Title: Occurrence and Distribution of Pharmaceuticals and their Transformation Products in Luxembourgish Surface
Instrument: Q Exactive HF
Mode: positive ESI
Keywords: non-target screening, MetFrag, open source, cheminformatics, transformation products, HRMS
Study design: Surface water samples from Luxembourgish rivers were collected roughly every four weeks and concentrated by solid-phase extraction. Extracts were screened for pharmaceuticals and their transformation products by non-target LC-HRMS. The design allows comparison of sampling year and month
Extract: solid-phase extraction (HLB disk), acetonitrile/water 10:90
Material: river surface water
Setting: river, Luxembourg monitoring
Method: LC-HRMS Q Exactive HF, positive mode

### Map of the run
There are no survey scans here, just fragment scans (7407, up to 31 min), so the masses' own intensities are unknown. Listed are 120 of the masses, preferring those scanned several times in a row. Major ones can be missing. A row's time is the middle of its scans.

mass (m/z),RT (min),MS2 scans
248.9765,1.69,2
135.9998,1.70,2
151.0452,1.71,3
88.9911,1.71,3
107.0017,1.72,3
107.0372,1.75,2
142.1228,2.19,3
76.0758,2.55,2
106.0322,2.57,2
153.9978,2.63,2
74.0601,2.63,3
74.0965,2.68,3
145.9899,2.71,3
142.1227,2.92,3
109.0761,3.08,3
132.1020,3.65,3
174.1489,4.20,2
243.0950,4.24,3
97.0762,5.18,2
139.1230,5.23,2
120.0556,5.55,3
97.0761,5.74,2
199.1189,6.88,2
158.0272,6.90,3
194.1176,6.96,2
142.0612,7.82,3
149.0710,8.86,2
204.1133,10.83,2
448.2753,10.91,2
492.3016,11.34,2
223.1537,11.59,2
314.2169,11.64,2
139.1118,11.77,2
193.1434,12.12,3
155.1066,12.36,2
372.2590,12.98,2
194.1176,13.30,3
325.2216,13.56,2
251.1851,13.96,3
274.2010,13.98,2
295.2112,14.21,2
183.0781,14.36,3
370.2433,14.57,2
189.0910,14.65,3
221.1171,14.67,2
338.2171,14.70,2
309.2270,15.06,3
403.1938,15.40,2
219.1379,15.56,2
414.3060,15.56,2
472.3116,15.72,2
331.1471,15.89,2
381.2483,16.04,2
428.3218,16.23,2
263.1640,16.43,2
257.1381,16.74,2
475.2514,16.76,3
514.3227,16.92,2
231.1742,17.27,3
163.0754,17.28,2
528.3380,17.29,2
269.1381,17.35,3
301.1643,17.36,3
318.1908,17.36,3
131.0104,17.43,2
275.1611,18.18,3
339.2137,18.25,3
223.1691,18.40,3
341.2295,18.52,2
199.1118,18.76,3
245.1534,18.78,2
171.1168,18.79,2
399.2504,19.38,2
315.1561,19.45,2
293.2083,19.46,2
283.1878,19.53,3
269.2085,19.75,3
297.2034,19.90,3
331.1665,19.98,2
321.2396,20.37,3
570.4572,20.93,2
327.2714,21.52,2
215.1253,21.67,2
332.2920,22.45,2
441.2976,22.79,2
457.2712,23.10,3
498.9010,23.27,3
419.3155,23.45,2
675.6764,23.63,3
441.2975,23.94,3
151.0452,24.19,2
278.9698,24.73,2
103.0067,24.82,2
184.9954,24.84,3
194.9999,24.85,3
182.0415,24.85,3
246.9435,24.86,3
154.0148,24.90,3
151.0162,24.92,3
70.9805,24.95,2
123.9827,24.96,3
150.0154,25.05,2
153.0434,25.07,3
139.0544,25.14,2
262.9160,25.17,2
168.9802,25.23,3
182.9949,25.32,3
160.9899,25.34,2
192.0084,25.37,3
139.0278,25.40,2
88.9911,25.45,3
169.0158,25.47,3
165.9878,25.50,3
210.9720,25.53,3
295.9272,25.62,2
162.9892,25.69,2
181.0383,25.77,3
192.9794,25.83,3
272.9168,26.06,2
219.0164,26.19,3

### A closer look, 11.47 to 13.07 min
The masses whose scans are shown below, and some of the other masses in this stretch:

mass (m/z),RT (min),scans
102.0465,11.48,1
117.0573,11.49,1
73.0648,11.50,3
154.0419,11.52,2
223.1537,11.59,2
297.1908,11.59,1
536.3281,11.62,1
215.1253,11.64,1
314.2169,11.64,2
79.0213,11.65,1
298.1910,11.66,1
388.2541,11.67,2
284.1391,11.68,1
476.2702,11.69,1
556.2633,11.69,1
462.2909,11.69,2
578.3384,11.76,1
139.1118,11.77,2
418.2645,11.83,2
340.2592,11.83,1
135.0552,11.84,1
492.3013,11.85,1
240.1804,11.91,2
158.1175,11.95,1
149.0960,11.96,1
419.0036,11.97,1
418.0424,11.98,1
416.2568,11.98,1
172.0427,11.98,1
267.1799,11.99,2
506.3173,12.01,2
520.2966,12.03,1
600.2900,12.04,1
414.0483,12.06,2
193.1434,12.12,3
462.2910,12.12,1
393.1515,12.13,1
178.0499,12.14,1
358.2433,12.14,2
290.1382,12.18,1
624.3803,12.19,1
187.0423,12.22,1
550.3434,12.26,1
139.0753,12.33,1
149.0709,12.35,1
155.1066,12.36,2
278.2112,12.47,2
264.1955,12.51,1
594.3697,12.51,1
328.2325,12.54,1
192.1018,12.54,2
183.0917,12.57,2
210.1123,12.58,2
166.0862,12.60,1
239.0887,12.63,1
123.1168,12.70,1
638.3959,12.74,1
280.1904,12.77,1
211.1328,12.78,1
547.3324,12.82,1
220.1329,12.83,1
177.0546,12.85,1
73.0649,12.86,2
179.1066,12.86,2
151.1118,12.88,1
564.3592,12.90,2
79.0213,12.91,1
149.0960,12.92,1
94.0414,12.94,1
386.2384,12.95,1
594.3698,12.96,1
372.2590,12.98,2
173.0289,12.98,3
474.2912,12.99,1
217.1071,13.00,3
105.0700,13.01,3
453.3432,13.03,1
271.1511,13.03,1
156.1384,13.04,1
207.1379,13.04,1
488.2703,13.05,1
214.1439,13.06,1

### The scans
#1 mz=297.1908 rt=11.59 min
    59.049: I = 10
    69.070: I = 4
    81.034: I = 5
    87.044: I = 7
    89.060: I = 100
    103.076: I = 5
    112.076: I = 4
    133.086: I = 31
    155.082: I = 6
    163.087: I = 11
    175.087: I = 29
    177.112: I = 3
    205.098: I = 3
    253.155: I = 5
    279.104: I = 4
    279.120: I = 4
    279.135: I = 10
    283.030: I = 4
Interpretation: Tentatively hexaethylene glycol monomethyl ether, COCCOCCOCCOCCOCCOCCO (C13H28O7, [M+H]+). Estimated probability 0.64. Class: Organooxygen compounds. This scan alone may not settle the call.
Peak assignments:
- 133.086: C6H13O3+
- 103.076: C5H11O2+
- 89.060: C4H9O2+
- 87.044: C4H7O2+
- 81.034: C5H5O+
- 59.049: C3H7O+
Possible structures for C13H28O7 [M+H]+ (probability):
- hexaethylene glycol monomethyl ether, COCCOCCOCCOCCOCCOCCO 0.64
- other 0.36

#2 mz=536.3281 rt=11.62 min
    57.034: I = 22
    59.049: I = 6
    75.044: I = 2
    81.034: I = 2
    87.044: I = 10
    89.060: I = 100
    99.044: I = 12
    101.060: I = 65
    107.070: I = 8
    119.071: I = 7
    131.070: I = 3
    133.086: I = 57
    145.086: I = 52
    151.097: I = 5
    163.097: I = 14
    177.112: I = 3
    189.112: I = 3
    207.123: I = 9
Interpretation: C22H50NO13+; most likely C22H46O13 as [M+NH4]+. No structure assigned. Estimated probability 0.87.
Peak assignments:
- 207.123: C9H19O5+
- 163.097: C7H15O4+
- 151.097: C6H15O4+
- 145.086: C7H13O3+
- 133.086: C6H13O3+
- 119.071: C5H11O3+
- 107.070: C4H11O3+
- 101.060: C5H9O2+
- 99.044: C5H7O2+
- 89.060: C4H9O2+
- 87.044: C4H7O2+
- 59.049: C3H7O+
- 57.034: C3H5O+
Possible structures for C22H46O13 [M+NH4]+ (probability):
- OCCOCCOCCOCCOCC(O)COCC(O)COCCOCCOCCOCCO (in silico) 0.09
- OCCOCCOCCOCC(O)COCCOCCOCC(O)COCCOCCOCCO (in silico) 0.05
- OCCOCC(COCCO)(COCCO)COCC(COCCO)(COCCO)COCCO 0.03
- other 0.83

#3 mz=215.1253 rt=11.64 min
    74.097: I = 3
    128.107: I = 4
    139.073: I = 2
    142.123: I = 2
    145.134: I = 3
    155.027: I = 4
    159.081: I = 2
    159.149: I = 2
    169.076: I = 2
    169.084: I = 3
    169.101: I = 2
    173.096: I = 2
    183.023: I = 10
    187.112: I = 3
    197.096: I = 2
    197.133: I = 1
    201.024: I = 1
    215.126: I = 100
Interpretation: Best ion formula, uncertain: C9H20NaO4+. Another ion of the same compound would help confirm this.

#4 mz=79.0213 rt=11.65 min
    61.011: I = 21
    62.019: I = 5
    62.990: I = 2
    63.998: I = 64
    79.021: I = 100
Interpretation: [M+H]+ of C2H6OS: Dimethyl sulfoxide, C[S+](C)[O-]. Estimated probability 0.90.
Peak assignments:
- 79.021: C2H7OS+ (precursor)
- 61.011: C2H5S+ (loss of H2O)
Possible structures for C2H6OS [M+H]+ (probability):
- Dimethyl sulfoxide, C[S+](C)[O-] 0.90
- other 0.10

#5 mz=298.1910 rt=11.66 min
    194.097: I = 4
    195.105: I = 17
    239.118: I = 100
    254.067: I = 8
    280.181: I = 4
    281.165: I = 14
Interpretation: Likely mono-isopropyl-disopyramide, CC(C)NCCC(C(N)=O)(c1ccccc1)c1ccccn1 (C18H23N3O, [M+H]+). Estimated probability 0.79. Class: Pyridines and derivatives.
Peak assignments:
- 281.165: C18H21N2O+ (loss of NH3)
- 280.181: C18H22N3+ (loss of H2O)
- 239.118: C15H15N2O+ (loss of C3H9N)
- 195.105: C14H13N+•
- 194.097: C14H12N+
Possible structures for C18H23N3O [M+H]+ (probability):
- mono-isopropyl-disopyramide, CC(C)NCCC(C(N)=O)(c1ccccc1)c1ccccn1 0.79
- other 0.21

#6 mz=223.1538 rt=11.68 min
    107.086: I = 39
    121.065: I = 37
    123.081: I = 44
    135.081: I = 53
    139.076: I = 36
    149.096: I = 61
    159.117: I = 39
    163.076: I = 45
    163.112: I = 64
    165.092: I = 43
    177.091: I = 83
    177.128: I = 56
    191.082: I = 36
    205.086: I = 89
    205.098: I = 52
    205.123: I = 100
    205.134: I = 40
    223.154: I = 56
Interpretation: Low-mass fragments fit 107.086 C8H11+. No confident formula. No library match.

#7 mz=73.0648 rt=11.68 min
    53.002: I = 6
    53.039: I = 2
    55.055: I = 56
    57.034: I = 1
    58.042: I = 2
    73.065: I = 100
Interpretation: C4H9O+; most likely C4H8O as [M+H]+. No structure assigned. Estimated probability 0.94.
Peak assignments:
- 73.065: C4H9O+ (precursor)
- 55.055: C4H7+ (loss of H2O)
Possible structures for C4H8O [M+H]+ (probability):
- 2-methylpropanal, CC(C)C=O 0.14
- Butanone, CCC(C)=O 0.14
- Butanal, CCCC=O 0.13
- Tetrahydrofuran, C1CCOC1 0.05
- other 0.54

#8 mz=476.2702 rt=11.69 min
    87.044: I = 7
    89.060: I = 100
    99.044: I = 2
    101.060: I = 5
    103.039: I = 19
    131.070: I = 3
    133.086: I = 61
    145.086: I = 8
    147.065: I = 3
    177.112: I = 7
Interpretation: C19H42NO12+; most likely C19H38O12 as [M+NH4]+. No structure assigned. Estimated probability 0.86.
Peak assignments:
- 177.112: C8H17O4+
- 145.086: C7H13O3+
- 133.086: C6H13O3+
- 103.039: C4H7O3+
- 101.060: C5H9O2+
- 89.060: C4H9O2+
- 87.044: C4H7O2+

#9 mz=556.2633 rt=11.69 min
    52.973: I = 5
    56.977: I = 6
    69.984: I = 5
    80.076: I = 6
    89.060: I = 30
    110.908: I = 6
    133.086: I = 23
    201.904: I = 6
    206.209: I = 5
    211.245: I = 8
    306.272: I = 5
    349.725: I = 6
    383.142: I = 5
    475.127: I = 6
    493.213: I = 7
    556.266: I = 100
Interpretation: Best ion formula, uncertain: C20H46NO14S+. This scan alone may not settle the call.

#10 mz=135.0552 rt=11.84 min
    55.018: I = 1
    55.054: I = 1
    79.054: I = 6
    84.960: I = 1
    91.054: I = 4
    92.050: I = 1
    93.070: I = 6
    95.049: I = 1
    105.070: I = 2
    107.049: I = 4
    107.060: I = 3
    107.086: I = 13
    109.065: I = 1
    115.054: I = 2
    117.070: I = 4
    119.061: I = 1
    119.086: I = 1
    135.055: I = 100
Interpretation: C7H7N2O+; most likely C7H6N2O as [M+H]+. No structure assigned.

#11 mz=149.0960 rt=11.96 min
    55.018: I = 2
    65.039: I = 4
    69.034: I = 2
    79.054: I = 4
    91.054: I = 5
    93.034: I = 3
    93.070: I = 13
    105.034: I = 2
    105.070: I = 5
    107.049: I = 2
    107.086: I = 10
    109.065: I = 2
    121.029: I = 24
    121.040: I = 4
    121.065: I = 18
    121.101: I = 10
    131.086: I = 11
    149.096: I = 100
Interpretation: Composition C10H13O+; not identified further. Estimated probability 1.00.
Peak assignments:
- 149.096: C10H13O+ (precursor)
- 131.086: C10H11+ (loss of H2O)
- 121.101: C9H13+ (loss of CO)
- 121.065: C8H9O+ (loss of C2H4)
- 109.065: C7H9O+ (loss of C3H4)
- 107.086: C8H11+ (loss of C2H2O)
- 107.049: C7H7O+ (loss of C3H6)
- 105.070: C8H9+ (loss of C2H4O)
- 105.034: C7H5O+ (loss of C3H8)
- 93.070: C7H9+ (loss of C3H4O)
- 93.034: C6H5O+ (loss of C4H8)
- 91.054: C7H7+ (loss of C3H6O)
- 79.054: C6H7+ (loss of C4H6O)
- 69.034: C4H5O+ (loss of C6H8)
- 65.039: C5H5+ (loss of C5H8O)
- 55.018: C3H3O+ (loss of C7H10)

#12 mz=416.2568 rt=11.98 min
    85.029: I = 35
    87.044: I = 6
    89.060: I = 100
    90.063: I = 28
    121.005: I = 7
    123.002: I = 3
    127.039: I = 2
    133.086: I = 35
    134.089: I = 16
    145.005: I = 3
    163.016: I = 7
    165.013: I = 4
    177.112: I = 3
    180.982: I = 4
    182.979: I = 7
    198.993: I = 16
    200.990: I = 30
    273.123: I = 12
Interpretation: Tentatively Nonaethylene glycol, OCCOCCOCCOCCOCCOCCOCCOCCOCCO (C18H38O10, [M+H]+). The selected precursor is its M+1 isotope peak. Estimated probability 0.59.

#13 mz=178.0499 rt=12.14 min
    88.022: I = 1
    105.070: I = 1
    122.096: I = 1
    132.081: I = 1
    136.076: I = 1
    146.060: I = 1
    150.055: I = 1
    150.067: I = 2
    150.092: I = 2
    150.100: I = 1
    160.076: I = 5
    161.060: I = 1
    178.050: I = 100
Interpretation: Best ion formula, uncertain: C9H8NO3+. The call may need more than this one scan.

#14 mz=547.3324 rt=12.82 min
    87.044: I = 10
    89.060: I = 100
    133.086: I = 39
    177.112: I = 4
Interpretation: Likely dodecaethylene glycol, OCCOCCOCCOCCOCCOCCOCCOCCOCCOCCOCCOCCO (C24H50O13, [M+H]+). Estimated probability 0.84. Class: Organooxygen compounds.
Peak assignments:
- 133.086: C6H13O3+
- 89.060: C4H9O2+
- 87.044: C4H7O2+
Possible structures for C24H50O13 [M+H]+ (probability):
- dodecaethylene glycol, OCCOCCOCCOCCOCCOCCOCCOCCOCCOCCOCCOCCO 0.84
- other 0.16

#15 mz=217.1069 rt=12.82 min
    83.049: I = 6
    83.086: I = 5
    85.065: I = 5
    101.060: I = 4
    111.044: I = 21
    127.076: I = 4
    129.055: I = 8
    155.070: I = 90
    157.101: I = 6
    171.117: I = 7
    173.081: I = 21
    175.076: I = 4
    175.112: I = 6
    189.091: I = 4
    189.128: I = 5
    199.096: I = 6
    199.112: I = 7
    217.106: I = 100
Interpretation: C10H17O5+; most likely C10H16O5 as [M+H]+. No structure assigned. Estimated probability 0.79.
Peak assignments:
- 217.106: C10H17O5+ (precursor)
- 199.096: C10H15O4+ (loss of H2O)
- 173.081: C8H13O4+ (loss of C2H4O)
- 155.070: C8H11O3+ (loss of C2H6O2)
- 129.055: C6H9O3+ (loss of C4H8O2)
- 127.076: C7H11O2+ (loss of C3H6O3)
- 111.044: C6H7O2+
- 101.060: C5H9O2+
- 85.065: C5H9O+
- 83.086: C6H11+
- 83.049: C5H7O+
Possible structures (probability):
- Lactone G (AA-DEG), O=C1CCCCC(=O)OCCOCCO1 as [M+H]+ 0.21
- bis(2-hydroxyethyl) hexanedioate, O=C(CCCCC(=O)OCCO)OCCO as [M+H-H2O]+ 0.06
- other 0.73

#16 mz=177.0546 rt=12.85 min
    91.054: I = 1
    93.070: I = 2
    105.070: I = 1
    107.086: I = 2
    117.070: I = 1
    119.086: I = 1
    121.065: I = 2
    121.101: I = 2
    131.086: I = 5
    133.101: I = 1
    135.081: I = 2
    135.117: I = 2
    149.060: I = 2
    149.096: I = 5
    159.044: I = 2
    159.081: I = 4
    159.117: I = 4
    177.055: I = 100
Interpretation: Best ion formula, uncertain: C10H9O3+.

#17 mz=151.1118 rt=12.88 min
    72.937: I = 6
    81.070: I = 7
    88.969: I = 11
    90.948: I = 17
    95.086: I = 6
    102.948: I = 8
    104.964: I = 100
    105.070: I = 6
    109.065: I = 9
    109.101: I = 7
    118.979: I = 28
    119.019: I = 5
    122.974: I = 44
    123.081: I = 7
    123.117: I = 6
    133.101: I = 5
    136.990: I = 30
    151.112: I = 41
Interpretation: Best ion formula, uncertain: C10H15O+. Much of the strong signal is not assigned to this ion.

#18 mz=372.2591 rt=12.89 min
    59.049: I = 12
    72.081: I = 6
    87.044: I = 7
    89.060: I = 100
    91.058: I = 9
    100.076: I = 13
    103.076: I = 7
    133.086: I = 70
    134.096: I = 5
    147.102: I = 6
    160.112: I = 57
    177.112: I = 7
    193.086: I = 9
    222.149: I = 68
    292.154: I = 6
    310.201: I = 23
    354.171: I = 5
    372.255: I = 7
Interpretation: Best ion formula, uncertain: C16H38NO8+. This scan alone may not settle the call. Estimated probability 0.79.
Peak assignments:
- 372.255: C16H38NO8+ (precursor)
- 193.086: C11H13O3+
- 177.112: C8H17O4+
- 160.112: C11H14N+
- 147.102: C7H15O3+
- 133.086: C6H13O3+
- 103.076: C5H11O2+
- 89.060: C4H9O2+
- 87.044: C4H7O2+
- 59.049: C3H7O+

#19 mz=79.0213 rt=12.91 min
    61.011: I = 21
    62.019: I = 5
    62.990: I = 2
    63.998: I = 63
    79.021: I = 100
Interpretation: [M+H]+ of C2H6OS: Dimethyl sulfoxide, C[S+](C)[O-]. Estimated probability 0.90.
Peak assignments:
- 79.021: C2H7OS+ (precursor)
- 61.011: C2H5S+ (loss of H2O)
Possible structures for C2H6OS [M+H]+ (probability):
- Dimethyl sulfoxide, C[S+](C)[O-] 0.90
- other 0.10

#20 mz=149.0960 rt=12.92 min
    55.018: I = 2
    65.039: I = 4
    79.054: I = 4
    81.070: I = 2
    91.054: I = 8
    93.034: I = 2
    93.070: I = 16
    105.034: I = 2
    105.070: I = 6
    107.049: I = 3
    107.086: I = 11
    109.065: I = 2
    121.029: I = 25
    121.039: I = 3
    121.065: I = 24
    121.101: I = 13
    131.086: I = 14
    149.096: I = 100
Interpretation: Composition C10H13O+; not identified further. Estimated probability 1.00.
Peak assignments:
- 149.096: C10H13O+ (precursor)
- 131.086: C10H11+ (loss of H2O)
- 121.101: C9H13+ (loss of CO)
- 121.065: C8H9O+ (loss of C2H4)
- 109.065: C7H9O+ (loss of C3H4)
- 107.086: C8H11+ (loss of C2H2O)
- 107.049: C7H7O+ (loss of C3H6)
- 105.070: C8H9+ (loss of C2H4O)
- 105.034: C7H5O+ (loss of C3H8)
- 93.070: C7H9+ (loss of C3H4O)
- 93.034: C6H5O+ (loss of C4H8)
- 91.054: C7H7+ (loss of C3H6O)
- 81.070: C6H9+ (loss of C4H4O)
- 79.054: C6H7+ (loss of C4H6O)
- 65.039: C5H5+ (loss of C5H8O)
- 55.018: C3H3O+ (loss of C7H10)

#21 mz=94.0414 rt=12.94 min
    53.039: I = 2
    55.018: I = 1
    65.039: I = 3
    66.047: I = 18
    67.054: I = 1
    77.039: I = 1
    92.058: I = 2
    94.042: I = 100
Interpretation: Mass differences fit CO to 66.047. Low-mass fragments fit 65.039 C5H5+, 53.039 C4H5+. No confident formula. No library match.

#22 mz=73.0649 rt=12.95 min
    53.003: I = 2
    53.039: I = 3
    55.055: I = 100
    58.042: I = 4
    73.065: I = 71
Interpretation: C4H9O+; most likely C4H8O as [M+H]+. No structure assigned. Estimated probability 0.95.
Peak assignments:
- 73.065: C4H9O+ (precursor)
- 55.055: C4H7+ (loss of H2O)
Possible structures for C4H8O [M+H]+ (probability):
- Butanone, CCC(C)=O 0.47
- 2-methylpropanal, CC(C)C=O 0.11
- other 0.42

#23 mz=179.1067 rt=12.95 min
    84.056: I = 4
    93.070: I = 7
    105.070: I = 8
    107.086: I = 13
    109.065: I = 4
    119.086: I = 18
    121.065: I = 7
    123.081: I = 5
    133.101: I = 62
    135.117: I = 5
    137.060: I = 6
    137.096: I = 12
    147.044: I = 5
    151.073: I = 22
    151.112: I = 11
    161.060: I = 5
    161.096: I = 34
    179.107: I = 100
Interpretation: C11H15O2+; most likely C11H14O2 as [M+H]+. No structure assigned. Estimated probability 0.77.
Peak assignments:
- 179.107: C11H15O2+ (precursor)
- 161.096: C11H13O+ (loss of H2O)
- 151.112: C10H15O+ (loss of CO)
- 137.096: C9H13O+ (loss of C2H2O)
- 137.060: C8H9O2+ (loss of C3H6)
- 135.117: C10H15+ (loss of CO2)
- 133.101: C10H13+ (loss of CH2O2)
- 123.081: C8H11O+ (loss of C3H4O)
- 121.065: C8H9O+ (loss of C3H6O)
- 119.086: C9H11+ (loss of C2H4O2)
- 109.065: C7H9O+ (loss of C4H6O)
- 107.086: C8H11+ (loss of C3H4O2)
- 105.070: C8H9+ (loss of C3H6O2)
- 93.070: C7H9+ (loss of C4H6O2)
Possible structures (probability):
- Loliolide, CC1(C)CC(O)CC2(C)OC(=O)C=C12 as [M+H-H2O]+ 0.19
- 4a,7-dimethyl-6,8a-dihydro-5H-chromen-2-one, CC1=CC2OC(=O)C=CC2(C)CC1 as [M+H]+ 0.04
- other 0.77

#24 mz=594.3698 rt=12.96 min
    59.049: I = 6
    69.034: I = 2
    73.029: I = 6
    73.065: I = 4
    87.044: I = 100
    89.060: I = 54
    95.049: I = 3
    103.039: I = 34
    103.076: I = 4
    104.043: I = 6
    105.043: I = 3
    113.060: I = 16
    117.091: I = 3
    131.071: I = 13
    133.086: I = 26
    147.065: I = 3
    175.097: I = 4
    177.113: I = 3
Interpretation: Best ion formula, uncertain: C25H56NO14+. This scan alone may not settle the call. Estimated probability 0.70.
Peak assignments:
- 133.086: C6H13O3+
- 131.071: C6H11O3+
- 113.060: C6H9O2+
- 103.076: C5H11O2+
- 103.039: C4H7O3+
- 89.060: C4H9O2+
- 87.044: C4H7O2+
- 73.029: C3H5O2+
- 59.049: C3H7O+
Possible structures for C25H52O14 [M+NH4]+ (probability):
- COC(O)COCCOCCOCCOCCOCCOCCOCCOCCOCCOCCOCCO 0.10
- other 0.90

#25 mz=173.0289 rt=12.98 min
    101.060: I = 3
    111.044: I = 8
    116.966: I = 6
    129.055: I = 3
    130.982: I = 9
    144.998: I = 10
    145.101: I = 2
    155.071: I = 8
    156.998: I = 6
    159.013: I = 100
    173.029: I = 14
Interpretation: No confident formula. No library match.

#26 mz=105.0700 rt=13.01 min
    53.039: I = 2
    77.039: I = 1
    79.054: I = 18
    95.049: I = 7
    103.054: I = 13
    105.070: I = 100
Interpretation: Composition C8H9+; not identified further.

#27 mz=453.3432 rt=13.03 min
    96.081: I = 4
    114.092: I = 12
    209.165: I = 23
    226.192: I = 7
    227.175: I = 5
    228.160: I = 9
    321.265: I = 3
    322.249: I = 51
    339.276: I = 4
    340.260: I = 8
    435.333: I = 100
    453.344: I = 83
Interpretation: Tentatively O=C1CCCCCNC(=O)CCCCCNC(=O)CCCCCNC(=O)CCCCCN1 (C24H44N4O4, [M+H]+). Estimated probability 0.64.
Peak assignments:
- 453.344: C24H45N4O4+ (precursor)
- 435.333: C24H43N4O3+ (loss of H2O)
- 340.260: C18H34N3O3+
- 339.276: C18H35N4O2+
- 322.249: C18H32N3O2+
- 228.160: C12H22NO3+
- 227.175: C12H23N2O2+
- 226.192: C12H24N3O+
- 209.165: C12H21N2O+
- 114.092: C6H12NO+
Possible structures for C24H44N4O4 [M+H]+ (probability):
- O=C1CCCCCNC(=O)CCCCCNC(=O)CCCCCNC(=O)CCCCCN1 0.64
- other 0.36

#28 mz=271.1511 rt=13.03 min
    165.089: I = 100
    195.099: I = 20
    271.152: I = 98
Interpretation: No confident formula. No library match.

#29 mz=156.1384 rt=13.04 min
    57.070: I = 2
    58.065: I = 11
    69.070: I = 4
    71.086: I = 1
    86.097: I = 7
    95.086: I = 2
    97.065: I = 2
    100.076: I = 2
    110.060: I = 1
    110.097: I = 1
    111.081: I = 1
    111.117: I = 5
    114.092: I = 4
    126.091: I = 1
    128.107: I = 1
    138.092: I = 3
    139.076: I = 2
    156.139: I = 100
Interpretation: Likely the lipid FA 9:1 amide (C9H17NO, [M+H]+). Estimated probability 0.75.
Peak assignments:
- 156.139: C9H18NO+ (precursor)
- 128.107: C7H14NO+ (loss of C2H4)
- 126.091: C7H12NO+ (loss of C2H6)
- 114.092: C6H12NO+ (loss of C3H6)
- 111.117: C8H15+ (loss of CH3NO)
- 111.081: C7H11O+ (loss of C2H7N)
- 110.097: C7H12N+ (loss of C2H6O)
- 100.076: C5H10NO+ (loss of C4H8)
- 97.065: C6H9O+ (loss of C3H9N)
- 95.086: C7H11+ (loss of C2H7NO)
- 86.097: C5H12N+ (loss of C4H6O)
- 71.086: C5H11+ (loss of C4H7NO)
- 69.070: C5H9+ (loss of C4H9NO)
- 58.065: C3H8N+ (loss of C6H10O)
- 57.070: C4H9+ (loss of C5H9NO)

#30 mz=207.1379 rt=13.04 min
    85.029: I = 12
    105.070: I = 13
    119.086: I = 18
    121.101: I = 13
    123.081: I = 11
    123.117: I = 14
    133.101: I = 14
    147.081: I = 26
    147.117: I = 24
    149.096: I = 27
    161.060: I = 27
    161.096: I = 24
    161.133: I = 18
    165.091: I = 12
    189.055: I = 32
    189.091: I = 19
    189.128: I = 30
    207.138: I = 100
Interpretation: Composition C13H19O2+; not identified further. Estimated probability 0.99.
Peak assignments:
- 207.138: C13H19O2+ (precursor)
- 189.128: C13H17O+ (loss of H2O)
- 165.091: C10H13O2+ (loss of C3H6)
- 161.133: C12H17+ (loss of CH2O2)
- 161.096: C11H13O+ (loss of C2H6O)
- 149.096: C10H13O+ (loss of C3H6O)
- 147.117: C11H15+ (loss of C2H4O2)
- 147.081: C10H11O+ (loss of C3H8O)
- 133.101: C10H13+ (loss of C3H6O2)
- 123.117: C9H15+ (loss of C4H4O2)
- 123.081: C8H11O+ (loss of C5H8O)
- 121.101: C9H13+ (loss of C4H6O2)
- 119.086: C9H11+ (loss of C4H8O2)
- 105.070: C8H9+
- 85.029: C4H5O2+

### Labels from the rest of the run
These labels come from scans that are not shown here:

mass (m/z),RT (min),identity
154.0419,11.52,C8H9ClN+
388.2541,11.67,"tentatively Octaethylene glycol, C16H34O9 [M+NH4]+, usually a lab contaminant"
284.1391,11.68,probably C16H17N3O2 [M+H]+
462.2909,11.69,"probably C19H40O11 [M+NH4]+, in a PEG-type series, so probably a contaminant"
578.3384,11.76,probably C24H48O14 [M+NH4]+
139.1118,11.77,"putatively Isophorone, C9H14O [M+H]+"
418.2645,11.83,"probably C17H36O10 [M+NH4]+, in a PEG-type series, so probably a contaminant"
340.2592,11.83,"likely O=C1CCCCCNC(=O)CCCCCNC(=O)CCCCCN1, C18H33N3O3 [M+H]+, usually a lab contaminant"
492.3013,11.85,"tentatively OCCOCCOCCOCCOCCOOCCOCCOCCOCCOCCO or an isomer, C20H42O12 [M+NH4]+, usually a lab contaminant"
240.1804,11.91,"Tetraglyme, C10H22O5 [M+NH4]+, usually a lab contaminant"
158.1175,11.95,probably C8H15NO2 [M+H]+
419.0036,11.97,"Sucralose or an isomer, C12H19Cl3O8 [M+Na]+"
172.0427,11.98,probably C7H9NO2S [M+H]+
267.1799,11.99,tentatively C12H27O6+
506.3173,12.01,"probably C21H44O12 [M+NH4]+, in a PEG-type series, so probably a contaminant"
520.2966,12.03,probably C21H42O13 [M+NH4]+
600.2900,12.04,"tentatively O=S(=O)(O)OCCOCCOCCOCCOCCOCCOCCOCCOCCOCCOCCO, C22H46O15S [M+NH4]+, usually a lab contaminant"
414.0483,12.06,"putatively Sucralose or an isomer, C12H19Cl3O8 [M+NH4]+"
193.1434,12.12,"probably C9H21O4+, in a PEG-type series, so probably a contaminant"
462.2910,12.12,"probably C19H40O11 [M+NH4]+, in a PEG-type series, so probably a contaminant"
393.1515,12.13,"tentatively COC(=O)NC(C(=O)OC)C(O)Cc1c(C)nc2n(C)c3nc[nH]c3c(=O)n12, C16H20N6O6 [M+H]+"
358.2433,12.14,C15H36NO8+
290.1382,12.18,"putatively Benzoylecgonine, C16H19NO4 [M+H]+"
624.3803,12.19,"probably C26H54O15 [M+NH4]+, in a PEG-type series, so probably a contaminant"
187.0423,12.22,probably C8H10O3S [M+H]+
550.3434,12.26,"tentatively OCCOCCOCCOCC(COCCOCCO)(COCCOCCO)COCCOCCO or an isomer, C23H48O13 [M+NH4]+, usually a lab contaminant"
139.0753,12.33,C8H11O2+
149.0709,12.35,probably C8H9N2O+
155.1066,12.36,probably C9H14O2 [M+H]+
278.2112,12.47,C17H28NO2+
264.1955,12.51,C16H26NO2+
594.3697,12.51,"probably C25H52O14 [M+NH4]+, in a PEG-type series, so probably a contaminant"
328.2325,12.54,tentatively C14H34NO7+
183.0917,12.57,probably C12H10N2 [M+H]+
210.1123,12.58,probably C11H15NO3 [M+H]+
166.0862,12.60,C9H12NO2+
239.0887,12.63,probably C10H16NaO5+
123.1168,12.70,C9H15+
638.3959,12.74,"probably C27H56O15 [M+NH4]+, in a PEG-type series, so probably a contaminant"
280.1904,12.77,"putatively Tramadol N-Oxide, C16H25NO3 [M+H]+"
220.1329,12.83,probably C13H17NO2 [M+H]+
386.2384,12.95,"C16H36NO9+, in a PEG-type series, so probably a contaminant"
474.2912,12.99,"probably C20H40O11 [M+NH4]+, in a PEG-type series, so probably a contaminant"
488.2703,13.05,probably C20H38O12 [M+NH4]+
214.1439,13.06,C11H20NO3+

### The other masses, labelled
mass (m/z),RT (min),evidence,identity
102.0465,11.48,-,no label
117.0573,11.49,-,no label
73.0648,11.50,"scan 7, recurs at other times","probably C4H8O [M+H]+ (perhaps background, or a peak's tail)"
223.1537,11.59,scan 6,no label
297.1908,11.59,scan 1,"tentatively hexaethylene glycol monomethyl ether, C13H28O7 [M+H]+, usually a lab contaminant"
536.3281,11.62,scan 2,"probably C22H46O13 [M+NH4]+, in a PEG-type series, so probably a contaminant"
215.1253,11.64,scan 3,tentatively C9H20NaO4+
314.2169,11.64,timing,"probably [M+NH4]+ of the molecule that gives 297.1908 (tentatively hexaethylene glycol monomethyl ether), usually a lab contaminant"
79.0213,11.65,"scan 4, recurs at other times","Dimethyl sulfoxide, C2H6OS [M+H]+, usually a lab contaminant (perhaps background, or a peak's tail)"
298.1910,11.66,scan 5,"likely mono-isopropyl-disopyramide, C18H23N3O [M+H]+"
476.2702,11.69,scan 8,probably C19H38O12 [M+NH4]+
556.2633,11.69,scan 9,tentatively C20H46NO14S+
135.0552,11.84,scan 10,probably C7H6N2O [M+H]+
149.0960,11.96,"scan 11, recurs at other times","C10H13O+ (perhaps background, or a peak's tail)"
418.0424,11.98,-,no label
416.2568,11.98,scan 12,perhaps an isotope peak of C18H39O10+
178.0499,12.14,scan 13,tentatively C9H8NO3+
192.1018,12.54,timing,probably [M+H-H2O]+ of the molecule that gives 210.1123 (C11H15NO3)
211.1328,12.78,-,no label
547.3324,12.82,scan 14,"likely dodecaethylene glycol, C24H50O13 [M+H]+, usually a lab contaminant"
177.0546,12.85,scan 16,tentatively C10H9O3+
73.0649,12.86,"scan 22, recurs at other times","probably C4H8O [M+H]+ (perhaps background, or a peak's tail)"
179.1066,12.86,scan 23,probably C11H14O2 [M+H]+
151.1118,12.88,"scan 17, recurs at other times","tentatively C10H15O+ (the spectrum may be mixed) (perhaps background, or a peak's tail)"
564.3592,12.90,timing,"probably [M+NH4]+ of the molecule that gives 547.3324 (likely dodecaethylene glycol), usually a lab contaminant"
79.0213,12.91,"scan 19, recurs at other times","Dimethyl sulfoxide, C2H6OS [M+H]+, usually a lab contaminant (perhaps background, or a peak's tail)"
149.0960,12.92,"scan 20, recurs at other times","C10H13O+ (perhaps background, or a peak's tail)"
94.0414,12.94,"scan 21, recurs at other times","no label (perhaps background, or a peak's tail)"
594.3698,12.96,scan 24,"tentatively C25H56NO14+, in a PEG-type series, so probably a contaminant"
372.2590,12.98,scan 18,tentatively C16H38NO8+
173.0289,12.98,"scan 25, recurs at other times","no label (perhaps background, or a peak's tail)"
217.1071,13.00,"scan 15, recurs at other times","probably C10H16O5 [M+H]+ (perhaps background, or a peak's tail)"
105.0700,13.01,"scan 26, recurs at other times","probably C8H9+ (perhaps background, or a peak's tail)"
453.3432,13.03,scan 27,"tentatively O=C1CCCCCNC(=O)CCCCCNC(=O)CCCCCNC(=O)CCCCCN1, C24H44N4O4 [M+H]+, usually a lab contaminant"
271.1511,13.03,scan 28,no label
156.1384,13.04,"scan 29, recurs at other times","likely FA 9:1 amide, C9H17NO [M+H]+ (perhaps background, or a peak's tail)"
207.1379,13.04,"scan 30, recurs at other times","C13H19O2+ (perhaps background, or a peak's tail)"

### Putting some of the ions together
- At 11.59 min, 2 masses probably come from one molecule, tentatively hexaethylene glycol monomethyl ether (C13H28O7), usually a lab contaminant: 297.1908 [M+H]+ and 314.2169 [M+NH4]+.
- At 12.58 min, 2 masses probably come from one molecule, C11H15NO3: 210.1123 [M+H]+ and 192.1018 [M+H-H2O]+.
- At 12.82 min, 2 masses probably come from one molecule, likely dodecaethylene glycol (C24H50O13), usually a lab contaminant: 547.3324 [M+H]+ and 564.3592 [M+NH4]+.